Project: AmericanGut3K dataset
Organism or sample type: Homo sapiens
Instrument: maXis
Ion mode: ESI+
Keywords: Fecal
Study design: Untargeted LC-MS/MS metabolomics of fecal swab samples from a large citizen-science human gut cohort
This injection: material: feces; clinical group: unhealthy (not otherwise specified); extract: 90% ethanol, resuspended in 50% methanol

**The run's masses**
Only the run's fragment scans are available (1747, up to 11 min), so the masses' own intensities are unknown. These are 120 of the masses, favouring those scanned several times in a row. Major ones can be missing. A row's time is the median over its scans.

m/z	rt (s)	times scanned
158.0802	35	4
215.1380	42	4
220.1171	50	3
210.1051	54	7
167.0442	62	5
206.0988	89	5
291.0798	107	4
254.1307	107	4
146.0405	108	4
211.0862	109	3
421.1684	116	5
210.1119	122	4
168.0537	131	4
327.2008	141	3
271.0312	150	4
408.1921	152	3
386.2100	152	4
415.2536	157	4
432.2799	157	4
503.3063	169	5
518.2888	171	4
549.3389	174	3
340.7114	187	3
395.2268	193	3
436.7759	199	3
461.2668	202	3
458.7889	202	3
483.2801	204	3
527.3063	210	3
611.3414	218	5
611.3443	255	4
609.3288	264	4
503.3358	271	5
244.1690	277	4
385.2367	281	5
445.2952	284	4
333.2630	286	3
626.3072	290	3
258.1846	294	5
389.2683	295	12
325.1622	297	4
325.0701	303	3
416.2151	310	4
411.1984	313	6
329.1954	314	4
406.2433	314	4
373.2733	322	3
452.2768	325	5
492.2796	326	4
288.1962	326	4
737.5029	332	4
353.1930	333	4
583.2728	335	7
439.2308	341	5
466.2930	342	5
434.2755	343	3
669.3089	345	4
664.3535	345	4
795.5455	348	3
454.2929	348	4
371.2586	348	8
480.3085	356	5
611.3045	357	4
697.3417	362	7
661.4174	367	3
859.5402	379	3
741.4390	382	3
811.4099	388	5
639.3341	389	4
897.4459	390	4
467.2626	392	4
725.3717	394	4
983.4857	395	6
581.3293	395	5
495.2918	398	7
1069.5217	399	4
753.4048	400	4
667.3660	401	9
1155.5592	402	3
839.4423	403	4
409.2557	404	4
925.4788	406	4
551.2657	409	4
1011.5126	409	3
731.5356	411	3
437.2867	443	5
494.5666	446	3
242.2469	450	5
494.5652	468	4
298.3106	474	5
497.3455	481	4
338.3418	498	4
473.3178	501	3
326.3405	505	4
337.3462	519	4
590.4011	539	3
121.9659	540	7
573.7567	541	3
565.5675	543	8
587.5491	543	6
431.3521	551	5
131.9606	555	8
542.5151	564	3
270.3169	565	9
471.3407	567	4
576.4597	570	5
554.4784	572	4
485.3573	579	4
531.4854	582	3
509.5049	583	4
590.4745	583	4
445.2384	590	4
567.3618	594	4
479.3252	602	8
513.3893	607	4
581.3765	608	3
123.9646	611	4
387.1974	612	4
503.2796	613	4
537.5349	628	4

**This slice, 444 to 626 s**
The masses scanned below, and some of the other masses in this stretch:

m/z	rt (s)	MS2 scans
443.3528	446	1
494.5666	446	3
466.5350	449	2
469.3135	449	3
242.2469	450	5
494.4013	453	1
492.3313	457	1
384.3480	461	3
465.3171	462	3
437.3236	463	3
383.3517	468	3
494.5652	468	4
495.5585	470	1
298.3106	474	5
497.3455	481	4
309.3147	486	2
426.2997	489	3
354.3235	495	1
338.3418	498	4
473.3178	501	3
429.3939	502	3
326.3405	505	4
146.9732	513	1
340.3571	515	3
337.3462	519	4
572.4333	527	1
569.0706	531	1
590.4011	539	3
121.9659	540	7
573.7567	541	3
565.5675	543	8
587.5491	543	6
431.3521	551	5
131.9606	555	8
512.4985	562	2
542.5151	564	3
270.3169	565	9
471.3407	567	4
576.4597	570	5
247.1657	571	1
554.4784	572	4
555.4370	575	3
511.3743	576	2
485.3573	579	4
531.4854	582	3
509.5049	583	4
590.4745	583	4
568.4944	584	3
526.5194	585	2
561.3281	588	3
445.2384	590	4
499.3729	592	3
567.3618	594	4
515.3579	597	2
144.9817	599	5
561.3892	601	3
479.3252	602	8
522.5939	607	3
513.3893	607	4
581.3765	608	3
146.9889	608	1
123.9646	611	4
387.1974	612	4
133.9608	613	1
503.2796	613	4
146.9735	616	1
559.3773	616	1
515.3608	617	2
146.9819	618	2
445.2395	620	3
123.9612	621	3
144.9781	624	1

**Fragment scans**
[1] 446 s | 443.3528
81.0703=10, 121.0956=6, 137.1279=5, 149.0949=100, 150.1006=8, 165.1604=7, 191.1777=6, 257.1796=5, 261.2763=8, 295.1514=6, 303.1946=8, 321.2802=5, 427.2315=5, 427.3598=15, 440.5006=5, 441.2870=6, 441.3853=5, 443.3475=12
Ion formula C29H47O3+; adduct and structure open.
Assigned peaks:
- 81.0703 = C6H9+
- 149.0949 = C10H13O+
- 303.1946 = C19H27O3+
- 443.3475 = C29H47O3+ precursor
Candidates for C29H46O3 [M+H]+, with the chance of each:
- 7-Oxocholesteryl acetate, CC(=O)OC1CCC2(C)C(=CC(=O)C3C2CCC2(C)C(C(C)CCCC(C)C)CCC32)C1 0.28
- something else 0.72

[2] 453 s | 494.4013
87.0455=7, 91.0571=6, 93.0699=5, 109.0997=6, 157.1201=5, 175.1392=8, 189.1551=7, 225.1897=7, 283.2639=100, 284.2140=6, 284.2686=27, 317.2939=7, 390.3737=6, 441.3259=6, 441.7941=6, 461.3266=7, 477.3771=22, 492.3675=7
Ion formula C26H56NO7+; adduct and structure open.

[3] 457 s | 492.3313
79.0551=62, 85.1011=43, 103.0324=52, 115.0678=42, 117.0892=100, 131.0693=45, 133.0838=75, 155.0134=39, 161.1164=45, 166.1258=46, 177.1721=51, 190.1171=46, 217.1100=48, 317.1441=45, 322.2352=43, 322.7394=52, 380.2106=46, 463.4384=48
Tentative composition C28H46NO6+. Much of the strong signal is not assigned to this ion.

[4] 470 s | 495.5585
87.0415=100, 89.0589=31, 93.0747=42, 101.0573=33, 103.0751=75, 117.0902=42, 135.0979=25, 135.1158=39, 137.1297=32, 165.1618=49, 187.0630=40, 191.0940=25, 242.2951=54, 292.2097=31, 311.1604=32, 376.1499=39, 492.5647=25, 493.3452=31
By mass alone: 135.1158 C10H15+, 89.0589 C4H9O2+.

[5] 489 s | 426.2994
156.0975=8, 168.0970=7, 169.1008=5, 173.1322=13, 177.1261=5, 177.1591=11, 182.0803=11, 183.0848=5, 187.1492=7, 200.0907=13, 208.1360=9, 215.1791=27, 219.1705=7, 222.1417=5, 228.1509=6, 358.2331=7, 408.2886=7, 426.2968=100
Tentative composition C27H40NO3+.

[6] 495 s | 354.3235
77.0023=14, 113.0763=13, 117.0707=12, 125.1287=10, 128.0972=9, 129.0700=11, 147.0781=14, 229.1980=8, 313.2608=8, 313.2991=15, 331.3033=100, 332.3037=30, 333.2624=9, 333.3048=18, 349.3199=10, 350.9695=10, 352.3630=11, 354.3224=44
By mass alone: 129.0700 C10H9+, 117.0707 C9H9+.

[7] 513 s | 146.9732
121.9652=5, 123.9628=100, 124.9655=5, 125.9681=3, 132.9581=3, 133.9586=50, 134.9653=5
Reads as inorganic or metal-containing ion.

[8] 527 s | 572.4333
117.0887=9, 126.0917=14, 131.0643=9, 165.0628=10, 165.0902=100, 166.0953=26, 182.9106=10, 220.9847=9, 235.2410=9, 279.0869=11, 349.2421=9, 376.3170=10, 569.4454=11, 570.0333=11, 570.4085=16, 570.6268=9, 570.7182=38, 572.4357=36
By mass alone: 126.0917 C7H12NO+.

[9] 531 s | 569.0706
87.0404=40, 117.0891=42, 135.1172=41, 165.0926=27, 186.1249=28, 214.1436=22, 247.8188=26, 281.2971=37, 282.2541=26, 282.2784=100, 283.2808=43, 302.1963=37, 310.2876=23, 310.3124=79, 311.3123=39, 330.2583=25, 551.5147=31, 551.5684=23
By mass alone: 135.1172 C10H15+.

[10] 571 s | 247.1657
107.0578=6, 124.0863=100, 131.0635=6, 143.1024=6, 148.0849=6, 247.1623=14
Ion formula C12H19N6+; adduct and structure open.
Assigned peaks:
- 124.0863 = C6H10N3+

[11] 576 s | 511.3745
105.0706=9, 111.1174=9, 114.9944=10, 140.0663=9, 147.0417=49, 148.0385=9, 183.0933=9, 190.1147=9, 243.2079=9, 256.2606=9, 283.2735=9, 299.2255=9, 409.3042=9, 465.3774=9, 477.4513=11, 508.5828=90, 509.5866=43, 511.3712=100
By mass alone: 111.1174 C8H15+, 105.0706 C8H9+.

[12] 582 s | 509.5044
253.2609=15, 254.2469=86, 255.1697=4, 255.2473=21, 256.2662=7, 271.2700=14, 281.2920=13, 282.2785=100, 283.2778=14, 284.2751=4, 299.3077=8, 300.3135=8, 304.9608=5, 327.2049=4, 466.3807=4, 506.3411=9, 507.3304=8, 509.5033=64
Tentative composition C32H65N2O2+. A better scan would help confirm this.
Assigned peaks:
- 254.2469 = C16H32NO+
- 282.2785 = C18H36NO+
- 509.5033 = C32H65N2O2+ precursor
Candidates for C32H64N2O2 [M+H]+, with the chance of each:
- N-[2-(tetradecanoylamino)ethyl]hexadecanamide, CCCCCCCCCCCCCCCC(=O)NCCNC(=O)CCCCCCCCCCCCC 0.09
- N-[4-(tetradecanoylamino)butyl]tetradecanamide, CCCCCCCCCCCCCC(=O)NCCCCNC(=O)CCCCCCCCCCCCC 0.03
- something else 0.88

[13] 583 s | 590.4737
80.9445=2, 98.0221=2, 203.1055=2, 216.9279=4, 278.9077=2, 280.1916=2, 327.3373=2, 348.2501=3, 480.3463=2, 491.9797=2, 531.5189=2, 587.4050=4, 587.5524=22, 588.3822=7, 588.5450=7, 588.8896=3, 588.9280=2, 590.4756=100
Tentative composition C34H65NNaO5+. Another ion of the same compound would help confirm this.

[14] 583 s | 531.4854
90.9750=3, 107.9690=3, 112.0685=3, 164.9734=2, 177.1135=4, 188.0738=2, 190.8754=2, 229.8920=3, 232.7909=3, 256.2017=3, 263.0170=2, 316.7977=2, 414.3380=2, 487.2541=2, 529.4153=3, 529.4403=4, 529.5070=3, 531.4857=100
Tentative composition C32H64N2NaO2+. Another ion of the same compound would help confirm this.

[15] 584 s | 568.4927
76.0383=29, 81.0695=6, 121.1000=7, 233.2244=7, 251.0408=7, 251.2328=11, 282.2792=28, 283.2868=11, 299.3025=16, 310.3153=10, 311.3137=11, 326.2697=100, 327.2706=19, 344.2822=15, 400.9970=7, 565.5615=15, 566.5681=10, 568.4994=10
Tentative composition C34H66NO5+. A better scan would help confirm this.
Assigned peaks:
- 76.0383 = C2H6NO2+
- 81.0695 = C6H9+
- 121.1000 = C9H13+
- 233.2244 = C17H29+
- 282.2792 = C18H36NO+
- 326.2697 = C19H36NO3+
Candidates for C34H65NO5 [M+H]+, with the chance of each:
- CC(C)CCCCCCCCCCCC(=O)OC(CCCCCCCCCCCC(C)C)CC(=O)NCC(=O)O 0.10
- CCCCCCCCCCCCCCC(CC(=O)NCC(=O)O)OC(=O)CCCCCCCCCCCC(C)C 0.05
- something else 0.85

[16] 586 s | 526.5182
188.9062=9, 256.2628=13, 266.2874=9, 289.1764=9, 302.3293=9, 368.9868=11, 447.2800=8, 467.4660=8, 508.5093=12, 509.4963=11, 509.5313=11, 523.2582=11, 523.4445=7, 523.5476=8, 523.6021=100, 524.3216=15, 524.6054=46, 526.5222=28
Tentative composition C33H68NO3+. Much of the strong signal is not assigned to this ion.

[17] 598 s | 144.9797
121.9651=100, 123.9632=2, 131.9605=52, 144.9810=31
Reads as inorganic or metal-containing ion.

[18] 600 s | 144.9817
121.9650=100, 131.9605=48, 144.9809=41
Reads as inorganic or metal-containing ion.

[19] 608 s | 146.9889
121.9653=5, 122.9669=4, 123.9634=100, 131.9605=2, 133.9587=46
Reads as inorganic or metal-containing ion.

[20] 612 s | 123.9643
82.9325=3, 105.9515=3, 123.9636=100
Reads as inorganic or metal-containing ion. A better scan would help confirm this.

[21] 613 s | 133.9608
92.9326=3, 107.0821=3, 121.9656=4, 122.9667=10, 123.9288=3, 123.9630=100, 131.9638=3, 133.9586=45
Reads as inorganic or metal-containing ion.

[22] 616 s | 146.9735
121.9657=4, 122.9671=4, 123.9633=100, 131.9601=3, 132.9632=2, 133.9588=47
Reads as inorganic or metal-containing ion.

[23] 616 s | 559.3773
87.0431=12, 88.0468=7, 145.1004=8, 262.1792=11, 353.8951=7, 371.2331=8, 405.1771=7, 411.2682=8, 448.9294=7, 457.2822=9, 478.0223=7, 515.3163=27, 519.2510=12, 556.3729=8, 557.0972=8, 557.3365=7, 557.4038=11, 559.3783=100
By mass alone: 145.1004 C11H13+, 87.0431 C4H7O2+.

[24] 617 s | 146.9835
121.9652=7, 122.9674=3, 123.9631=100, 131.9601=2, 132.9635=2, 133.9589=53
Reads as inorganic or metal-containing ion.

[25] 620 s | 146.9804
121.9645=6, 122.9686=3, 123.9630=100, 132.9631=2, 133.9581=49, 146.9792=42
Reads as inorganic or metal-containing ion.

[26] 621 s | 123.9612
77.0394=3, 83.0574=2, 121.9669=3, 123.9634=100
Reads as inorganic or metal-containing ion. A better scan would help confirm this.

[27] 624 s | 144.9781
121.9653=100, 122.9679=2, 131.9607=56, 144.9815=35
Reads as inorganic or metal-containing ion.

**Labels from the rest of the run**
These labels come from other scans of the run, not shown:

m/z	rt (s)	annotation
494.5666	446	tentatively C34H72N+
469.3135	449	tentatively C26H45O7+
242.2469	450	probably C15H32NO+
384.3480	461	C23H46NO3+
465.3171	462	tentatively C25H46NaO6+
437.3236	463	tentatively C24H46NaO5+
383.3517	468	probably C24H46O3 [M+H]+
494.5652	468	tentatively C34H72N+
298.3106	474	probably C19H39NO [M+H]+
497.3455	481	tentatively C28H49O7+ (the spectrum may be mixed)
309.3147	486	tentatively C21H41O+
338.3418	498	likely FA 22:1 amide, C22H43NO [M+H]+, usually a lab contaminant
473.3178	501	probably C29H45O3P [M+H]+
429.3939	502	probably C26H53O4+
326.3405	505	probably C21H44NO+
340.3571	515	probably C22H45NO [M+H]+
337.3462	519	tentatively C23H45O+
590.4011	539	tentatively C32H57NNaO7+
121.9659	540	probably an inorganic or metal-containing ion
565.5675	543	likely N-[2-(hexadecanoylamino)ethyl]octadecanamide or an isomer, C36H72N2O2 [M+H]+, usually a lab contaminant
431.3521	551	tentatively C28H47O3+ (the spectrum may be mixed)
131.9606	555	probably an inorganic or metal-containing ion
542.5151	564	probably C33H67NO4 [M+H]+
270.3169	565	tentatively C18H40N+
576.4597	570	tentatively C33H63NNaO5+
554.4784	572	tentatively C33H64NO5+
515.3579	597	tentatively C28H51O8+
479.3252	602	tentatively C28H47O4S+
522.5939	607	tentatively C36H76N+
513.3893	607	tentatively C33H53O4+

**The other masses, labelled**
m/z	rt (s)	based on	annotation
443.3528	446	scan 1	C29H47O3+
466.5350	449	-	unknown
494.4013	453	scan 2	probably C26H56NO7+
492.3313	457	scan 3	tentatively C28H46NO6+ (the spectrum may be mixed)
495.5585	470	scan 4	unknown
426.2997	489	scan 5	tentatively C27H40NO3+
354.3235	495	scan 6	unknown
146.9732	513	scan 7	probably an inorganic or metal-containing ion
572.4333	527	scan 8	unknown
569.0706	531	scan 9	unknown
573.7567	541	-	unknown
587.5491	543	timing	probably [M+Na]+ of the molecule that gives 565.5675 (likely N-[2-(hexadecanoylamino)ethyl]octadecanamide or an isomer), usually a lab contaminant
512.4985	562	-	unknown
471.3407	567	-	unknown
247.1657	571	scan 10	C12H19N6+
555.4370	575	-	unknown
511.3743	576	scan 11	unknown
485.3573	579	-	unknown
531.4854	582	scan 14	tentatively C32H64N2NaO2+
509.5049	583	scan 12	tentatively C32H65N2O2+
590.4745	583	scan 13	tentatively C34H65NNaO5+
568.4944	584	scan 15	tentatively C34H66NO5+
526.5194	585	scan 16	tentatively C33H68NO3+ (the spectrum may be mixed)
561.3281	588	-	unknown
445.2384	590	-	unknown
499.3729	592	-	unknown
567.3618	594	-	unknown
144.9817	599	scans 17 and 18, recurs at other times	probably an inorganic or metal-containing ion (perhaps background, or a peak's tail)
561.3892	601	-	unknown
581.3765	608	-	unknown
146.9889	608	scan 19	probably an inorganic or metal-containing ion
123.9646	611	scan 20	probably an inorganic or metal-containing ion
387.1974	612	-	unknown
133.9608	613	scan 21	probably an inorganic or metal-containing ion
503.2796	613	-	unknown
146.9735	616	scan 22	probably an inorganic or metal-containing ion
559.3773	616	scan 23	unknown
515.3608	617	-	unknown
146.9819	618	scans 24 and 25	probably an inorganic or metal-containing ion
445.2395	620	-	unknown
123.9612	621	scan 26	probably an inorganic or metal-containing ion
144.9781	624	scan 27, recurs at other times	probably an inorganic or metal-containing ion (perhaps background, or a peak's tail)

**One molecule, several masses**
- At 543 s, 2 masses probably come from one molecule, likely N-[2-(hexadecanoylamino)ethyl]octadecanamide or an isomer (C36H72N2O2), usually a lab contaminant: 565.5675 [M+H]+ and 587.5491 [M+Na]+.